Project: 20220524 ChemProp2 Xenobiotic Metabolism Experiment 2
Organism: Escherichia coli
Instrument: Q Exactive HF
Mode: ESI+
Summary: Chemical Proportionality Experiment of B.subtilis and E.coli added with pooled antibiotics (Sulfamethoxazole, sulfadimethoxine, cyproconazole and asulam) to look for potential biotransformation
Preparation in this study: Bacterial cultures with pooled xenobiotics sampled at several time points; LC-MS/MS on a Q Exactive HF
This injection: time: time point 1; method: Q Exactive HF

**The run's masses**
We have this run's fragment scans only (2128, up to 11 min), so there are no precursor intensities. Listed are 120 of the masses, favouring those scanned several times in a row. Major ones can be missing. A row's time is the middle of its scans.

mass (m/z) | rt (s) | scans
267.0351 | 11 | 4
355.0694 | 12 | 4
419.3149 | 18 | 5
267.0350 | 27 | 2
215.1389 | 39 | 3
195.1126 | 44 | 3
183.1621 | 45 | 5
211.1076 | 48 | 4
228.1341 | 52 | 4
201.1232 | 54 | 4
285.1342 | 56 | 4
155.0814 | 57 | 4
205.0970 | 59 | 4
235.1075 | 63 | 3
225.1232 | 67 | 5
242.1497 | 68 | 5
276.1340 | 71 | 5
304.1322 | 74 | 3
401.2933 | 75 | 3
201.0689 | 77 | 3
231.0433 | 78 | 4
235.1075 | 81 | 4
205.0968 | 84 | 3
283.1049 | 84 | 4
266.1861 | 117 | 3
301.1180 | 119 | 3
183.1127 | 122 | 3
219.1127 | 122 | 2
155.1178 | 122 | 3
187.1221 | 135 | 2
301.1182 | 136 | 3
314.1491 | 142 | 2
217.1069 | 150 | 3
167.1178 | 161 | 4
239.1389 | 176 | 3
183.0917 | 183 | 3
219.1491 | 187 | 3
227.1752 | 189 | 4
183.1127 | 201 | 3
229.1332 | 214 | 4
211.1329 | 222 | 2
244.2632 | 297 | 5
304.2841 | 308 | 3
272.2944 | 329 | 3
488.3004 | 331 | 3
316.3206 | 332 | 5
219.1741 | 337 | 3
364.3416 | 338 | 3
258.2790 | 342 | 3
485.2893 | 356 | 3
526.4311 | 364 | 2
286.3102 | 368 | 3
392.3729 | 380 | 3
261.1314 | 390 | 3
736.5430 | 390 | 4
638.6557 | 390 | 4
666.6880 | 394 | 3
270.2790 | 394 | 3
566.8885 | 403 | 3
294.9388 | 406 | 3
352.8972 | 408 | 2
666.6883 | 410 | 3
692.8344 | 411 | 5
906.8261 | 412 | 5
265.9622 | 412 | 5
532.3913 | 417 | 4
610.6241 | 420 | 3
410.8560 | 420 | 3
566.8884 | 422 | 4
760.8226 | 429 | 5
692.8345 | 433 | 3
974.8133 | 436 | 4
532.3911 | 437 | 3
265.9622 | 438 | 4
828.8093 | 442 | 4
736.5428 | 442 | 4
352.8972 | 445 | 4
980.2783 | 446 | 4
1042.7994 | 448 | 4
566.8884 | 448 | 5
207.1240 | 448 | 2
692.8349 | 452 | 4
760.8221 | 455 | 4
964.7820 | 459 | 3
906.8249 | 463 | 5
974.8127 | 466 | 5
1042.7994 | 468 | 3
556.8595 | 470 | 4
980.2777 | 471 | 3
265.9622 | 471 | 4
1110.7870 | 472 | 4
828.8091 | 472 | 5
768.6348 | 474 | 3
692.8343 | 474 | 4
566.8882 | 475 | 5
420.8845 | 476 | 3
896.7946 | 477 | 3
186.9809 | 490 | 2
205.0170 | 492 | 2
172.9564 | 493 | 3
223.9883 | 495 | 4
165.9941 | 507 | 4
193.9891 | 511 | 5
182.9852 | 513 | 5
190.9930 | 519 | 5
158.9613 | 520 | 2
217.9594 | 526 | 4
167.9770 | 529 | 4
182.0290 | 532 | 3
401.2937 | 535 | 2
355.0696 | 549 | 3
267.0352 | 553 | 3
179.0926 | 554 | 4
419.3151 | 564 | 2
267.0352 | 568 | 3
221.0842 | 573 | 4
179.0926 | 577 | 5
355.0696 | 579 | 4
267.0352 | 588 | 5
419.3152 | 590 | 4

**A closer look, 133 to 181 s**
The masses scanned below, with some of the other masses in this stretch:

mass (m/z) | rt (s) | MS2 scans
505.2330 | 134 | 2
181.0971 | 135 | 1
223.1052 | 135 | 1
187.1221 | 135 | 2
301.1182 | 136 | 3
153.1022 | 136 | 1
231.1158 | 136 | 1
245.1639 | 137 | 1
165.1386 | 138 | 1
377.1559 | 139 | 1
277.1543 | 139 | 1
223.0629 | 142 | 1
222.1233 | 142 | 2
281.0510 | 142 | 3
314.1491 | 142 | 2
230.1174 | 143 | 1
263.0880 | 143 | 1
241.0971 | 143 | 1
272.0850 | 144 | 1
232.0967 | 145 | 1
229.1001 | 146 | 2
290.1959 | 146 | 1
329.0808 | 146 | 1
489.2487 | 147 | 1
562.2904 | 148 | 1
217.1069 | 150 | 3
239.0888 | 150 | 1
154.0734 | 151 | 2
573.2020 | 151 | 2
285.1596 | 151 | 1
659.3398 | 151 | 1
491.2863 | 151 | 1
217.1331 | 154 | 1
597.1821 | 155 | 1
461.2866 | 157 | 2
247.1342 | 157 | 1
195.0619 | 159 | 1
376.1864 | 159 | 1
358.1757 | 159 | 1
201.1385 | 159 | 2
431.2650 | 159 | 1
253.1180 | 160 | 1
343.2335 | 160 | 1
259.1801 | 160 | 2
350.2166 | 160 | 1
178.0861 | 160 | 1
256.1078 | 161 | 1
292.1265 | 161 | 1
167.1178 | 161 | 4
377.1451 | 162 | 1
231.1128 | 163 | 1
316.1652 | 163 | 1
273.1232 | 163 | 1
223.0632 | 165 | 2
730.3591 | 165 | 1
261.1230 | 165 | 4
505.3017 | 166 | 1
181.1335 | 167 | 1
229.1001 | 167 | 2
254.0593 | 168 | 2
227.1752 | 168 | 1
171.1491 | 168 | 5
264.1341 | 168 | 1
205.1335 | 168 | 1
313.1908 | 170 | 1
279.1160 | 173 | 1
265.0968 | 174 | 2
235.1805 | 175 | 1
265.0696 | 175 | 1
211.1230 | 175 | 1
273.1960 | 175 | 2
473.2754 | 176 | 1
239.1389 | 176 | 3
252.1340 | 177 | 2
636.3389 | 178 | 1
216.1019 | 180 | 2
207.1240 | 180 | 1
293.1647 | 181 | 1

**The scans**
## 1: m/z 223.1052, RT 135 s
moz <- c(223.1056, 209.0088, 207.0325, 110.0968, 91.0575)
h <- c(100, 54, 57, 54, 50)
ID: Tentative composition C9H16N2NaO3+. This ion alone may not settle the call.

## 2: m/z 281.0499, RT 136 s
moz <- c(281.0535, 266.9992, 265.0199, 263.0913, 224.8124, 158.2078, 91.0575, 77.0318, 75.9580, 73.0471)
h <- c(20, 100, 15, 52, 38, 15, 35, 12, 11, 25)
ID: Reads as siloxane background ion. This scan alone may not settle the call. Confidence 0.93.

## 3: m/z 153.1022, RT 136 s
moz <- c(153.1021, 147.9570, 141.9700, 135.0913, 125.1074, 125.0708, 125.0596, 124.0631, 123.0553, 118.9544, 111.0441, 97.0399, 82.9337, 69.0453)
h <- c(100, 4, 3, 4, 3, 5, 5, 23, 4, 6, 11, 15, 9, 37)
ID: The ion is C8H13N2O+. Confidence 0.99.
Peak formulas, by exact mass: 69.0453: C3H5N2+ (C5H8O lost); 97.0399: C4H5N2O+ (C4H8 lost); 123.0553: C6H7N2O+ (C2H6 lost); 124.0631: C6H8N2O+•; 125.0708: C6H9N2O+ (C2H4 lost); 125.1074: C7H13N2+ (CO lost); 135.0913: C8H11N2+ (H2O lost); 153.1021: C8H13N2O+ (precursor)

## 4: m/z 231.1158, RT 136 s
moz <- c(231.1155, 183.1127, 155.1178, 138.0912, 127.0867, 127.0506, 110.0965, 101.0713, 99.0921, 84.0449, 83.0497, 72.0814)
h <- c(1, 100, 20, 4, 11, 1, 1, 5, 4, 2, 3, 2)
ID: [M+H]+ of C10H18N2O2S; probably 3-(2-methylsulfanylethyl)-6-propan-2-ylpiperazine-2,5-dione, CSCCC1NC(=O)C(C(C)C)NC1=O or a near isomer. Confidence 0.73.
Peak formulas, by exact mass: 101.0713: C4H9N2O+; 127.0867: C6H11N2O+; 138.0912: C8H12NO+ (C2H7NOS lost); 155.1178: C8H15N2O+ (C2H4OS lost); 183.1127: C9H15N2O2+ (CH4S lost); 231.1155: C10H19N2O2S+ (precursor)

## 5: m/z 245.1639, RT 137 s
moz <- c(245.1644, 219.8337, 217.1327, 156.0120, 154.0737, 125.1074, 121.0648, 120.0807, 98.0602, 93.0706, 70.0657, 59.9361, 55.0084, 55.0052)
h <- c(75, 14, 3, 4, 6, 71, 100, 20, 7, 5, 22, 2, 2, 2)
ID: By mass alone: 125.1074 C7H13N2+, 121.0648 C8H9O+, 120.0807 C8H10N+, 98.0602 C5H8NO+. Possible markers: 120.0807 (phenylalanine immonium). Tentative formulas, best first: C15H21N2O+ 0.16. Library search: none.

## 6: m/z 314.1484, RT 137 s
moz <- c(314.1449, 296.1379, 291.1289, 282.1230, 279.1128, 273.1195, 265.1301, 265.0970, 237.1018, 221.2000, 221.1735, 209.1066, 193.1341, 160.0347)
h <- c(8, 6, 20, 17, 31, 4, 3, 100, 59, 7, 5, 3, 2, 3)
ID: Tentative composition C17H20N3O3+. Confidence 0.73.
Peak formulas, by exact mass: 237.1018: C15H13N2O+ (C2H7NO2 lost); 265.0970: C16H13N2O2+; 279.1128: C17H15N2O2+ (H2O + NH3 lost); 282.1230: C16H16N3O2+ (CH4O lost)

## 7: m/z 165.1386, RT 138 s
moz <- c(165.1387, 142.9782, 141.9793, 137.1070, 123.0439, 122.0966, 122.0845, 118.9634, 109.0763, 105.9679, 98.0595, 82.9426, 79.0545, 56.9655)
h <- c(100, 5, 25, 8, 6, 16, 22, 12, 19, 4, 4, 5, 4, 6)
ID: Tentative composition C10H17N2+. This ion alone may not settle the call. Confidence 0.64.
Peak formulas, by exact mass: 79.0545: C6H7+ (C4H10N2 lost); 109.0763: C6H9N2+ (C4H8 lost); 122.0845: C7H10N2+•; 122.0966: C8H12N+ (C2H5N lost); 137.1070: C8H13N2+ (C2H4 lost); 165.1387: C10H17N2+ (precursor)

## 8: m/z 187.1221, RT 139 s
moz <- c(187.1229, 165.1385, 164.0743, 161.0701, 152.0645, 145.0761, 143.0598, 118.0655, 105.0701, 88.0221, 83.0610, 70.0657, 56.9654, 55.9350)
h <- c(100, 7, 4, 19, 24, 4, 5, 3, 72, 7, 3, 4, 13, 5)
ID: C12H15N2+; most likely C12H14N2 as [M+H]+. No structure assigned. This scan alone may not settle the call. Confidence 0.73.
Peak formulas, by exact mass: 70.0657: C4H8N+; 105.0701: C8H9+ (C4H6N2 lost); 118.0655: C8H8N+ (C4H7N lost); 143.0598: C9H7N2+ (C3H8 lost); 145.0761: C9H9N2+ (C3H6 lost); 187.1229: C12H15N2+ (precursor)

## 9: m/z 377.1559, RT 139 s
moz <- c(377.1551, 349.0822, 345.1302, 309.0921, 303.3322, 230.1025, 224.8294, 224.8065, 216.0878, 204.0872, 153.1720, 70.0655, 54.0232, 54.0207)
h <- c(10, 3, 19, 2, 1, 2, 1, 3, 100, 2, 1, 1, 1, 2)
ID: Likely COC(=O)NC(CCc1c(C)nc2n(C)c3nc[nH]c3c(=O)n12)C(=O)OC (C16H20N6O5, [M+H]+). Confidence 0.74.
Peak formulas, by exact mass: 216.0878: C10H10N5O+ (piece *Cc1c(C)nc2n(C)c3nc[nH]c3c(=O)n12); 345.1302: C15H17N6O4+ (CH4O lost); 377.1551: C16H21N6O5+ (precursor)
Ranked candidates for C16H20N6O5 [M+H]+: COC(=O)NC(CCc1c(C)nc2n(C)c3nc[nH]c3c(=O)n12)C(=O)OC (0.74); something else (0.26)

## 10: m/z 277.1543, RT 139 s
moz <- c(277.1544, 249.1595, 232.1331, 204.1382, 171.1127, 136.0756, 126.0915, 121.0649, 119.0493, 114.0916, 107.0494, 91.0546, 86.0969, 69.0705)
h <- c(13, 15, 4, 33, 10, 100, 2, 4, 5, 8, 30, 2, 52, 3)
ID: C15H20N2O3, seen as [M+H]+. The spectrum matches Cyclo(Tyr-Leu), CC(C)CC1NC(=O)C(Cc2ccc(O)cc2)NC1=O (MSI level 2). Isomers are not excluded.
Peak formulas, by exact mass: 69.0705: C5H9+; 86.0969: C5H12N+; 91.0546: C7H7+; 107.0494: C7H7O+; 114.0916: C6H12NO+; 119.0493: C8H7O+; 121.0649: C8H9O+; 126.0915: C7H12NO+; 136.0756: C8H10NO+; 171.1127: C8H15N2O2+; 204.1382: C13H18NO+ (C2H3NO2 lost); 232.1331: C14H18NO2+ (CH3NO lost); 249.1595: C14H21N2O2+ (CO lost); 277.1544: C15H21N2O3+ (precursor)

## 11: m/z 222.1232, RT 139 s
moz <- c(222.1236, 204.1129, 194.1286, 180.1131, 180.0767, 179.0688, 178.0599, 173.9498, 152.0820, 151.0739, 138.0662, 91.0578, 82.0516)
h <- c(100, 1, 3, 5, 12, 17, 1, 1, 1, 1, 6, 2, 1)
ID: Tentative composition C11H16N3O2+. This ion alone may not settle the call. Confidence 0.53.
Peak formulas, by exact mass: 138.0662: C6H8N3O+ (C5H8O lost); 152.0820: C7H10N3O+ (C4H6O lost); 179.0688: C8H9N3O2+•; 180.0767: C8H10N3O2+ (C3H6 lost); 180.1131: C9H14N3O+ (C2H2O lost); 194.1286: C10H16N3O+ (CO lost); 204.1129: C11H14N3O+ (H2O lost); 222.1236: C11H16N3O2+ (precursor)

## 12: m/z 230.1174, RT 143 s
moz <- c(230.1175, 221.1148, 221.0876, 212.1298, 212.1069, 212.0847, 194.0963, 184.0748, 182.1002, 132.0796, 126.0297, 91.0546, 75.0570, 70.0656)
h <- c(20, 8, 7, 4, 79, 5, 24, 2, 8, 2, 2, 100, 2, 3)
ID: C14H16NO2+; most likely C14H15NO2 as [M+H]+. No structure assigned. Confidence 0.90.
Peak formulas, by exact mass: 91.0546: C7H7+; 194.0963: C14H12N+ (2 H2O lost); 212.1069: C14H14NO+ (H2O lost); 230.1175: C14H16NO2+ (precursor)

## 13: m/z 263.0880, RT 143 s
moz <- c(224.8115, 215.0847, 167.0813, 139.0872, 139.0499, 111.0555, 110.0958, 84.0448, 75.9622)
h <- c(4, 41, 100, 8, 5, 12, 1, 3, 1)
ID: [M+H]+ of C10H18N2O2S2; a weak lead is 3,6-bis(2-methylsulfanylethyl)piperazine-2,5-dione, CSCCC1NC(=O)C(CCSC)NC1=O or something close to it. Confidence 0.68. Class: Carboxylic acids and derivatives.
Peak formulas, by exact mass: 111.0555: C5H7N2O+; 139.0499: C6H7N2O2+; 139.0872: C7H11N2O+; 167.0813: C8H11N2O2+; 215.0847: C9H15N2O2S+ (CH4S lost)

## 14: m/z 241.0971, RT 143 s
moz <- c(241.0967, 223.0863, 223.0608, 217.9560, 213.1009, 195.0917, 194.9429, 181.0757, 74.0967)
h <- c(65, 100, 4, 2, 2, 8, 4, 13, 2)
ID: C14H13N2O2+; most likely C14H12N2O2 as [M+H]+. No structure assigned. Confidence 0.83.
Peak formulas, by exact mass: 181.0757: C12H9N2+ (C2H4O2 lost); 195.0917: C13H11N2+ (CH2O2 lost); 223.0863: C14H11N2O+ (H2O lost); 241.0967: C14H13N2O2+ (precursor)
Ranked candidates for C14H12N2O2 [M+H]+: O=C(O)CCc1nccc2c1[nH]c1ccccc12 (0.15); something else (0.85)

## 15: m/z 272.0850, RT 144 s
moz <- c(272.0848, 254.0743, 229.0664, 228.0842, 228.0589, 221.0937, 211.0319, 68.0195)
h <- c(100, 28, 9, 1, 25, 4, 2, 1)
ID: C14H14N3OS+; most likely C14H13N3OS as [M+H]+. No structure assigned. Confidence 0.81.
Peak formulas, by exact mass: 211.0319: C12H7N2S+ (C2H7NO lost); 228.0589: C12H10N3S+ (C2H4O lost); 229.0664: C12H11N3S+•; 254.0743: C14H12N3S+ (H2O lost); 272.0848: C14H14N3OS+ (precursor)

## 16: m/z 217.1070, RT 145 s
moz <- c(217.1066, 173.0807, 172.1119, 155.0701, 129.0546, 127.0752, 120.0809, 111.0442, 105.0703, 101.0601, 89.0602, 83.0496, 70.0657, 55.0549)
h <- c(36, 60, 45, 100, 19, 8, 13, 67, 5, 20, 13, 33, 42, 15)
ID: Neutral losses: C6H10O5 to 55.0549. By mass alone: 173.0807 C8H13O4+, 155.0701 C8H11O3+, 129.0546 C6H9O3+, 127.0752 C7H11O2+, 120.0809 C8H10N+, 111.0442 C6H7O2+, 105.0703 C8H9+, 101.0601 C5H9O2+, 89.0602 C4H9O2+, 83.0496 C5H7O+. Formula: undetermined. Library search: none.

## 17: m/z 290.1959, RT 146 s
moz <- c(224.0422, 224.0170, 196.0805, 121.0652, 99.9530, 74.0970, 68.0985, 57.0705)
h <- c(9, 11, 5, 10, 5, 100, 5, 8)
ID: Tentative composition C14H28NO5+. This scan alone may not settle the call. Confidence 0.80.
Peak formulas, by exact mass: 57.0705: C4H9+; 74.0970: C4H12N+; 121.0652: C8H9O+

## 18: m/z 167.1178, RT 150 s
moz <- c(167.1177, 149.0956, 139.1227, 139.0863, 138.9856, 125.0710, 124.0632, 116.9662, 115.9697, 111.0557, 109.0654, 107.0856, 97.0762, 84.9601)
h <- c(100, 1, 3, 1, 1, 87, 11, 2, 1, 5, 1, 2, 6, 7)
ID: Likely 3-Isobutyl-2-methoxypyrazine, COc1nccnc1CC(C)C (C9H14N2O, [M+H]+). Confidence 0.75.
Peak formulas, by exact mass: 97.0762: C5H9N2+ (C4H6O lost); 111.0557: C5H7N2O+ (piece *c1nccnc1OC); 124.0632: C6H8N2O+•; 125.0710: C6H9N2O+ (C3H6 lost); 167.1177: C9H15N2O+ (precursor)
Ranked candidates for C9H14N2O [M+H]+: 3-Isobutyl-2-methoxypyrazine, COc1nccnc1CC(C)C (0.75); 5-methyl-3-(2-methylpropyl)-1H-pyrazin-2-one, Cc1c[nH]c(=O)c(CC(C)C)n1 (0.04); something else (0.21)

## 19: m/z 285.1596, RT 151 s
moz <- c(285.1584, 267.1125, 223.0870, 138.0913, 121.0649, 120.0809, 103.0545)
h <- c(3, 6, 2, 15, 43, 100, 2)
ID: [M+H]+ of C17H20N2O2; best candidate, uncertain: 2-amino-N-[2-(4-hydroxyphenyl)ethyl]-3-phenylpropanamide, NC(Cc1ccccc1)C(=O)NCCc1ccc(O)cc1. Confidence 0.63. Class: Carboxylic acids and derivatives.
Peak formulas, by exact mass: 120.0809: C8H10N+; 121.0649: C8H9O+; 138.0913: C8H12NO+; 285.1584: C17H21N2O2+ (precursor)
Ranked candidates for C17H20N2O2 [M+H]+: 2-amino-N-[2-(4-hydroxyphenyl)ethyl]-3-phenylpropanamide, NC(Cc1ccccc1)C(=O)NCCc1ccc(O)cc1 (0.63); something else (0.37)

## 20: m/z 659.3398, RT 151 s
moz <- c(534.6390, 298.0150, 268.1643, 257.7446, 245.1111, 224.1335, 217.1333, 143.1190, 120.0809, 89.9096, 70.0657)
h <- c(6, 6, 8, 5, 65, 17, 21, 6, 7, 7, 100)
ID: [M+H]+ of C32H46N6O9; probably CC(NC(=O)C(N)C(C)C)C(=O)N1CCCC1C(=O)NC(Cc1ccccc1)C(=O)N1CCCC1C(=O)NC(CCC(=O)O)C(=O)O or a near isomer. Confidence 0.72.
Peak formulas, by exact mass: 70.0657: C4H8N+; 120.0809: C8H10N+; 217.1333: C13H17N2O+; 245.1111: C8H15N5O4+•

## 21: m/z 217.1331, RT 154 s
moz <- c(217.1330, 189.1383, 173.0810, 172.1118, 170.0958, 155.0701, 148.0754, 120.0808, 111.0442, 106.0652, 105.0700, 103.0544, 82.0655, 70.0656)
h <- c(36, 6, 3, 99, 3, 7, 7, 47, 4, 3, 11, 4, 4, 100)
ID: The ion is C13H17N2O+. May be an in-source fragment. Confidence 1.00.
Peak formulas, by exact mass: 70.0656: C4H8N+; 82.0655: C5H8N+; 105.0700: C8H9+; 120.0808: C8H10N+ (C5H7NO lost); 148.0754: C9H10NO+ (C4H7N lost); 172.1118: C12H14N+ (CH3NO lost); 189.1383: C12H17N2+ (CO lost); 217.1330: C13H17N2O+ (precursor)

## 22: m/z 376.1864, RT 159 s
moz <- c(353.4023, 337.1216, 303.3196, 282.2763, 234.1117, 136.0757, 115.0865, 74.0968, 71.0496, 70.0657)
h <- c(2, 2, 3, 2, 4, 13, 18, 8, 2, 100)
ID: C19H26N3O5+; most likely C19H25N3O5 as [M+H]+. No structure assigned. Confidence 0.97. Class: Carboxylic acids and derivatives.
Peak formulas, by exact mass: 70.0657: C4H8N+; 74.0968: C4H12N+; 115.0865: C5H11N2O+; 136.0757: C8H10NO+; 234.1117: C13H16NO3+
Ranked candidates for C19H25N3O5 [M+H]+: CC(C)C(=O)C(=O)NC(Cc1ccc(O)cc1)C(=O)N1CCCC1C(N)=O (in silico) (0.14); something else (0.86)

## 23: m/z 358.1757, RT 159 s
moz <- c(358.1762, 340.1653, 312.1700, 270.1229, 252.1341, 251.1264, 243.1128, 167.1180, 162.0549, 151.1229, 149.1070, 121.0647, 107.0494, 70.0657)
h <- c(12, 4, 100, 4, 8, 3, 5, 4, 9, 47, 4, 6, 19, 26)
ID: The ion is C19H24N3O4+. Confidence 0.99.
Peak formulas, by exact mass: 70.0657: C4H8N+; 107.0494: C7H7O+; 121.0647: C8H9O+; 149.1070: C9H13N2+; 151.1229: C9H15N2+; 162.0549: C9H8NO2+; 167.1180: C9H15N2O+; 243.1128: C14H15N2O2+; 252.1341: C12H18N3O3+; 312.1700: C18H22N3O2+ (CH2O2 lost); 340.1653: C19H22N3O3+ (H2O lost); 358.1762: C19H24N3O4+ (precursor)

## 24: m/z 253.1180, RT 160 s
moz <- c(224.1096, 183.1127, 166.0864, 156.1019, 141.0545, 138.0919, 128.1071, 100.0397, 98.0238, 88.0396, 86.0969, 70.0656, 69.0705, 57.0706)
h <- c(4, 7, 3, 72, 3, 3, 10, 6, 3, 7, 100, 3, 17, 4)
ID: The ion is C12H17N2O4+. Confidence 0.98. Class: Carboxylic acids and derivatives.
Peak formulas, by exact mass: 69.0705: C5H9+; 86.0969: C5H12N+; 88.0396: C3H6NO2+; 100.0397: C4H6NO2+; 128.1071: C7H14NO+; 156.1019: C8H14NO2+ (C4H3NO2 lost); 183.1127: C9H15N2O2+ (C3H2O2 lost)

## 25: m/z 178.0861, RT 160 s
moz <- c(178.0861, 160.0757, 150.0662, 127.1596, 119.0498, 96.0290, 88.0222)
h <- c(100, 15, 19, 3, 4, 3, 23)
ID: The ion is C10H12NO2+.

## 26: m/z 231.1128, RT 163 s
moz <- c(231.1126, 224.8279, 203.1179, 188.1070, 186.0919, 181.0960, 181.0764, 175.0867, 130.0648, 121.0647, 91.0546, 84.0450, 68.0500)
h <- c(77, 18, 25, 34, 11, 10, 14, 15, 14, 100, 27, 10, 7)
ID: The ion is C13H15N2O2+. Confidence 1.00.
Peak formulas, by exact mass: 68.0500: C4H6N+; 84.0450: C4H6NO+; 91.0546: C7H7+; 121.0647: C8H9O+; 130.0648: C9H8N+; 175.0867: C10H11N2O+ (C3H4O lost); 181.0764: C12H9N2+; 186.0919: C12H12NO+ (CH3NO lost); 188.1070: C12H14NO+ (HNCO lost); 203.1179: C12H15N2O+ (CO lost); 231.1126: C13H15N2O2+ (precursor)
Ranked candidates for C13H16N2O3 [M+H-H2O]+: N-[2-(4-hydroxyphenyl)ethyl]-5-oxopyrrolidine-2-carboxamide, O=C1CCC(C(=O)NCCc2ccc(O)cc2)N1 (0.24); N-[2-(2-hydroxyphenyl)ethyl]-5-oxopyrrolidine-2-carboxamide, O=C1CCC(C(=O)NCCc2ccccc2O)N1 (0.03); something else (0.73)

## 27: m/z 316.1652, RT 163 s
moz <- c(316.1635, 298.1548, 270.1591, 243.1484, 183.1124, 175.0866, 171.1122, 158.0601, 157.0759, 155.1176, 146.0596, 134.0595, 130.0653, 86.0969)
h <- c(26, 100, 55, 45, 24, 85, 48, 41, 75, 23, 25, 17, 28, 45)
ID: Level 2: C17H21N3O3 | [M+H]+ | CC(C)CC1NC(=O)C2CC3(O)c4ccccc4NC3N2C1=O Stereochemistry is not determined.
Peak formulas, by exact mass: 86.0969: C5H12N+; 130.0653: C9H8N+; 134.0595: C8H8NO+; 146.0596: C9H8NO+; 155.1176: C8H15N2O+; 157.0759: C10H9N2+; 158.0601: C10H8NO+; 171.1122: C8H15N2O2+; 175.0866: C10H11N2O+; 183.1124: C9H15N2O2+; 243.1484: C15H19N2O+ (C2H3NO2 lost); 298.1548: C17H20N3O2+ (H2O lost); 316.1635: C17H22N3O3+ (precursor)

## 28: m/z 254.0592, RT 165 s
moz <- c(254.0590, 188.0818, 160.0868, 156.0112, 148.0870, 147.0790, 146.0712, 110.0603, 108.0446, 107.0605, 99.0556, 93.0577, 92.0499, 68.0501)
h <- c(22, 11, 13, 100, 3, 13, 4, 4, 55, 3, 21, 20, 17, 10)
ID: C10H12N3O3S+; most likely C10H11N3O3S as [M+H]+. No structure assigned. Confidence 1.00. Class: Benzene and substituted derivatives.
Peak formulas, by exact mass: 68.0501: C4H6N+; 92.0499: C6H6N+; 93.0577: C6H7N+•; 99.0556: C4H7N2O+; 108.0446: C6H6NO+; 110.0603: C6H8NO+; 146.0712: C8H8N3+; 147.0790: C8H9N3+•; 156.0112: C6H6NO2S+ (C4H6N2O lost); 160.0868: C9H10N3+ (CH2O3S lost); 188.0818: C10H10N3O+ (H2O2S lost); 254.0590: C10H12N3O3S+ (precursor)

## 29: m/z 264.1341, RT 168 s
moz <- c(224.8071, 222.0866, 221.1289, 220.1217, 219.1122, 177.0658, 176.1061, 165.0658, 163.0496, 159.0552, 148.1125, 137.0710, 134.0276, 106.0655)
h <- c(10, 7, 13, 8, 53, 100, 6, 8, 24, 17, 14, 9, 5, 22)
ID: Tentative composition C13H18N3O3+. Confidence 0.76.
Peak formulas, by exact mass: 106.0655: C7H8N+; 137.0710: C7H9N2O+; 148.1125: C10H14N+; 159.0552: C9H7N2O+; 163.0496: C8H7N2O2+; 165.0658: C8H9N2O2+ (C5H9NO lost); 176.1061: C11H14NO+ (C2H4N2O2 lost); 177.0658: C9H9N2O2+ (C4H9NO lost); 219.1122: C12H15N2O2+ (CH3NO lost); 221.1289: C12H17N2O2+ (HNCO lost); 222.0866: C10H12N3O3+ (C3H6 lost)

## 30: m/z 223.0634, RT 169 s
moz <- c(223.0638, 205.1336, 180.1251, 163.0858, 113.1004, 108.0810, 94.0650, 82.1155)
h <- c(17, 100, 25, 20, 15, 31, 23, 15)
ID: By mass alone: 108.0810 C7H10N+, 94.0650 C6H8N+. Formula: undetermined. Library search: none.

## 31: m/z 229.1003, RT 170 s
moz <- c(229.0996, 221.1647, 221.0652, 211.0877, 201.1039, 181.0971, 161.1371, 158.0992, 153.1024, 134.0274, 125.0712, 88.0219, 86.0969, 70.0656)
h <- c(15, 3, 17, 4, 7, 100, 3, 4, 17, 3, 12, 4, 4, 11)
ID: The ion is C10H17N2O2S+. Confidence 1.00.
Peak formulas, by exact mass: 70.0656: C4H8N+; 125.0712: C6H9N2O+; 153.1024: C8H13N2O+ (C2H4OS lost); 181.0971: C9H13N2O2+ (CH4S lost); 229.0996: C10H17N2O2S+ (precursor)

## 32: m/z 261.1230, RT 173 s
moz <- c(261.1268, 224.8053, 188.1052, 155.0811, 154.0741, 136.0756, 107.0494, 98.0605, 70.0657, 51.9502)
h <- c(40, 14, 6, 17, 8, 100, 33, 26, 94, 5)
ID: Neutral formula C14H16N2O3 ([M+H]+); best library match cyclo(tyrosyl-prolyl), SMILES C1CCC2C(O)=NC(Cc3ccc(O)cc3)C(=O)N12.
Peak formulas, by exact mass: 70.0657: C4H8N+ pyrrolinium (proline/pyrrolidine immonium); 98.0605: C5H8NO+; 107.0494: C7H7O+ hydroxybenzyl; 136.0756: C8H10NO+ tyrosine immonium; 155.0811: C7H11N2O2+ (piece *C1N=C(O)C2CCCN2C1=O)

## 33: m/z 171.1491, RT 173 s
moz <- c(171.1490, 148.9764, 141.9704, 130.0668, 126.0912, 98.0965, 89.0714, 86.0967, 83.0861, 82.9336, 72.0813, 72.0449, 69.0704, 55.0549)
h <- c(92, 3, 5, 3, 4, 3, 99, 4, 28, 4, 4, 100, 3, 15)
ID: C9H19N2O+; most likely C9H18N2O as [M+H]+. No structure assigned. Confidence 0.94.
Peak formulas, by exact mass: 55.0549: C4H7+; 72.0449: C3H6NO+ (C6H13N lost); 83.0861: C6H11+ (C3H8N2O lost); 86.0967: C5H12N+ (C4H7NO lost); 89.0714: C3H9N2O+ (C6H10 lost); 171.1490: C9H19N2O+ (precursor)
Ranked candidates for C9H18N2O [M+H]+: 3-Cyclohexyl-1,1-dimethylurea, CN(C)C(=O)NC1CCCCC1 (0.38); something else (0.62)

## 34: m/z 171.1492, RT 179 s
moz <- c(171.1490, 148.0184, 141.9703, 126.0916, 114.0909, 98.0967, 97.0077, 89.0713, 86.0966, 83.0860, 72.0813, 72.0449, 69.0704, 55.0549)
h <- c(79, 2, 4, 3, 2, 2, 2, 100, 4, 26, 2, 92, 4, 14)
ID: C9H19N2O+; most likely C9H18N2O as [M+H]+. No structure assigned. Confidence 0.94.
Peak formulas, by exact mass: 55.0549: C4H7+; 69.0704: C5H9+; 72.0449: C3H6NO+ (C6H13N lost); 83.0860: C6H11+ (C3H8N2O lost); 86.0966: C5H12N+ (C4H7NO lost); 89.0713: C3H9N2O+ (C6H10 lost); 171.1490: C9H19N2O+ (precursor)
Ranked candidates for C9H18N2O [M+H]+: 3-Cyclohexyl-1,1-dimethylurea, CN(C)C(=O)NC1CCCCC1 (0.38); something else (0.62)

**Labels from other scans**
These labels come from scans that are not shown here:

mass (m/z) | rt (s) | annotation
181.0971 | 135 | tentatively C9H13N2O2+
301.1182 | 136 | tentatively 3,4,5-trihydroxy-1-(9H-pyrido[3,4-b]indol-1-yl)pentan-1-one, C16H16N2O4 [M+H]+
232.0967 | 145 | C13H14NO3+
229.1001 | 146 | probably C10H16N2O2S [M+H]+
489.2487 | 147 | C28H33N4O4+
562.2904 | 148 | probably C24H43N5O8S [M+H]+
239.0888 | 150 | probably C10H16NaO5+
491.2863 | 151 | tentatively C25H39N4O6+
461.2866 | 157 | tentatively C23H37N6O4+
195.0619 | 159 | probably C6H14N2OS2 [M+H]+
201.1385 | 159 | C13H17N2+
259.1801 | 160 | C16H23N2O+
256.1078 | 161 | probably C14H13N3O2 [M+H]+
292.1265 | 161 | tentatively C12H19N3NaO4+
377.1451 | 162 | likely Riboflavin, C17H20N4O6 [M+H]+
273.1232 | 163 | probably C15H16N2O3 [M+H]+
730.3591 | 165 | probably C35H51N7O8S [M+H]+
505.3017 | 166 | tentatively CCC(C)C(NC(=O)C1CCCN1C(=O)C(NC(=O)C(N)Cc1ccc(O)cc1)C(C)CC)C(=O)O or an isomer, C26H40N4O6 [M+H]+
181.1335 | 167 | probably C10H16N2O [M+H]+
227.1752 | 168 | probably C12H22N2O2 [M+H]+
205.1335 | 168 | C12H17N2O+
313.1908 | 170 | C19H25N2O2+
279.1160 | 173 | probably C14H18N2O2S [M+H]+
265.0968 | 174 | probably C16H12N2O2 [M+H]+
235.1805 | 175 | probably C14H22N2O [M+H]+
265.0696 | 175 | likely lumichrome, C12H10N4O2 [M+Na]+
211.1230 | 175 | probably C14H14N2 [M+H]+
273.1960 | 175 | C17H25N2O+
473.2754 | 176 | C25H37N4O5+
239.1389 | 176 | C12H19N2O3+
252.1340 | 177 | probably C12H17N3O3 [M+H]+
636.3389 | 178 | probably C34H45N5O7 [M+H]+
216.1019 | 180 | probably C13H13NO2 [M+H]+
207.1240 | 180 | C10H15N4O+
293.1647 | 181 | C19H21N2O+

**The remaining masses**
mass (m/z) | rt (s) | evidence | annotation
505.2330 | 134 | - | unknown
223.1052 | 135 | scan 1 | tentatively C9H16N2NaO3+
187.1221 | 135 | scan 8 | probably C12H14N2 [M+H]+
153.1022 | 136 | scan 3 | C8H13N2O+
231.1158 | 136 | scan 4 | likely 3-(2-methylsulfanylethyl)-6-propan-2-ylpiperazine-2,5-dione or an isomer, C10H18N2O2S [M+H]+
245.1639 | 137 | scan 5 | unknown
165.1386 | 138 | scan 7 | tentatively C10H17N2+
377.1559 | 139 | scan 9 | likely COC(=O)NC(CCc1c(C)nc2n(C)c3nc[nH]c3c(=O)n12)C(=O)OC, C16H20N6O5 [M+H]+
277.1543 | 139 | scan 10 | putatively Cyclo(Tyr-Leu) or an isomer, C15H20N2O3 [M+H]+
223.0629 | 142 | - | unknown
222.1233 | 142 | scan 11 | tentatively C11H16N3O2+
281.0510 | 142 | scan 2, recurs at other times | probably a siloxane background ion (perhaps background, or a peak's tail)
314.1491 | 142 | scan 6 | tentatively C17H20N3O3+
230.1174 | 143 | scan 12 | probably C14H15NO2 [M+H]+
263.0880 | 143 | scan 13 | tentatively 3,6-bis(2-methylsulfanylethyl)piperazine-2,5-dione or an isomer, C10H18N2O2S2 [M+H]+
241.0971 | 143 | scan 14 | probably C14H12N2O2 [M+H]+
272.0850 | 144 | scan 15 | probably C14H13N3OS [M+H]+
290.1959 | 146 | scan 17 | tentatively C14H28NO5+
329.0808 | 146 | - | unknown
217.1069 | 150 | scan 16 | unknown
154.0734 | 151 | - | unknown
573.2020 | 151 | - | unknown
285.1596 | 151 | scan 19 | tentatively 2-amino-N-[2-(4-hydroxyphenyl)ethyl]-3-phenylpropanamide, C17H20N2O2 [M+H]+
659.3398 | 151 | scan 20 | likely CC(NC(=O)C(N)C(C)C)C(=O)N1CCCC1C(=O)NC(Cc1ccccc1)C(=O)N1CCCC1C(=O)NC(CCC(=O)O)C(=O)O or an isomer, C32H46N6O9 [M+H]+
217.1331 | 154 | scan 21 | C13H17N2O+
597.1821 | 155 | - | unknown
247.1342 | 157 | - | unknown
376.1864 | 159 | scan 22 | probably C19H25N3O5 [M+H]+
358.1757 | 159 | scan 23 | C19H24N3O4+
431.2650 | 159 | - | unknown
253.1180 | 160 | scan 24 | C12H17N2O4+
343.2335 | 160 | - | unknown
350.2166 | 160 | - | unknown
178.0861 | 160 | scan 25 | probably C10H12NO2+
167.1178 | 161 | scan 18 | likely 3-Isobutyl-2-methoxypyrazine, C9H14N2O [M+H]+
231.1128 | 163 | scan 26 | C13H15N2O2+
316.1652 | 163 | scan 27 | putatively CC(C)CC1NC(=O)C2CC3(O)c4ccccc4NC3N2C1=O or an isomer, C17H21N3O3 [M+H]+
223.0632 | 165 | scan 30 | unknown
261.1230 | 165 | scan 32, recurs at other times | putatively cyclo(tyrosyl-prolyl), C14H16N2O3 [M+H]+ (perhaps background, or a peak's tail)
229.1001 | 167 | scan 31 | C10H17N2O2S+
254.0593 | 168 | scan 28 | probably C10H11N3O3S [M+H]+
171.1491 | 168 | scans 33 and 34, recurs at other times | probably C9H18N2O [M+H]+ (perhaps background, or a peak's tail)
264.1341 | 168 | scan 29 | tentatively C13H18N3O3+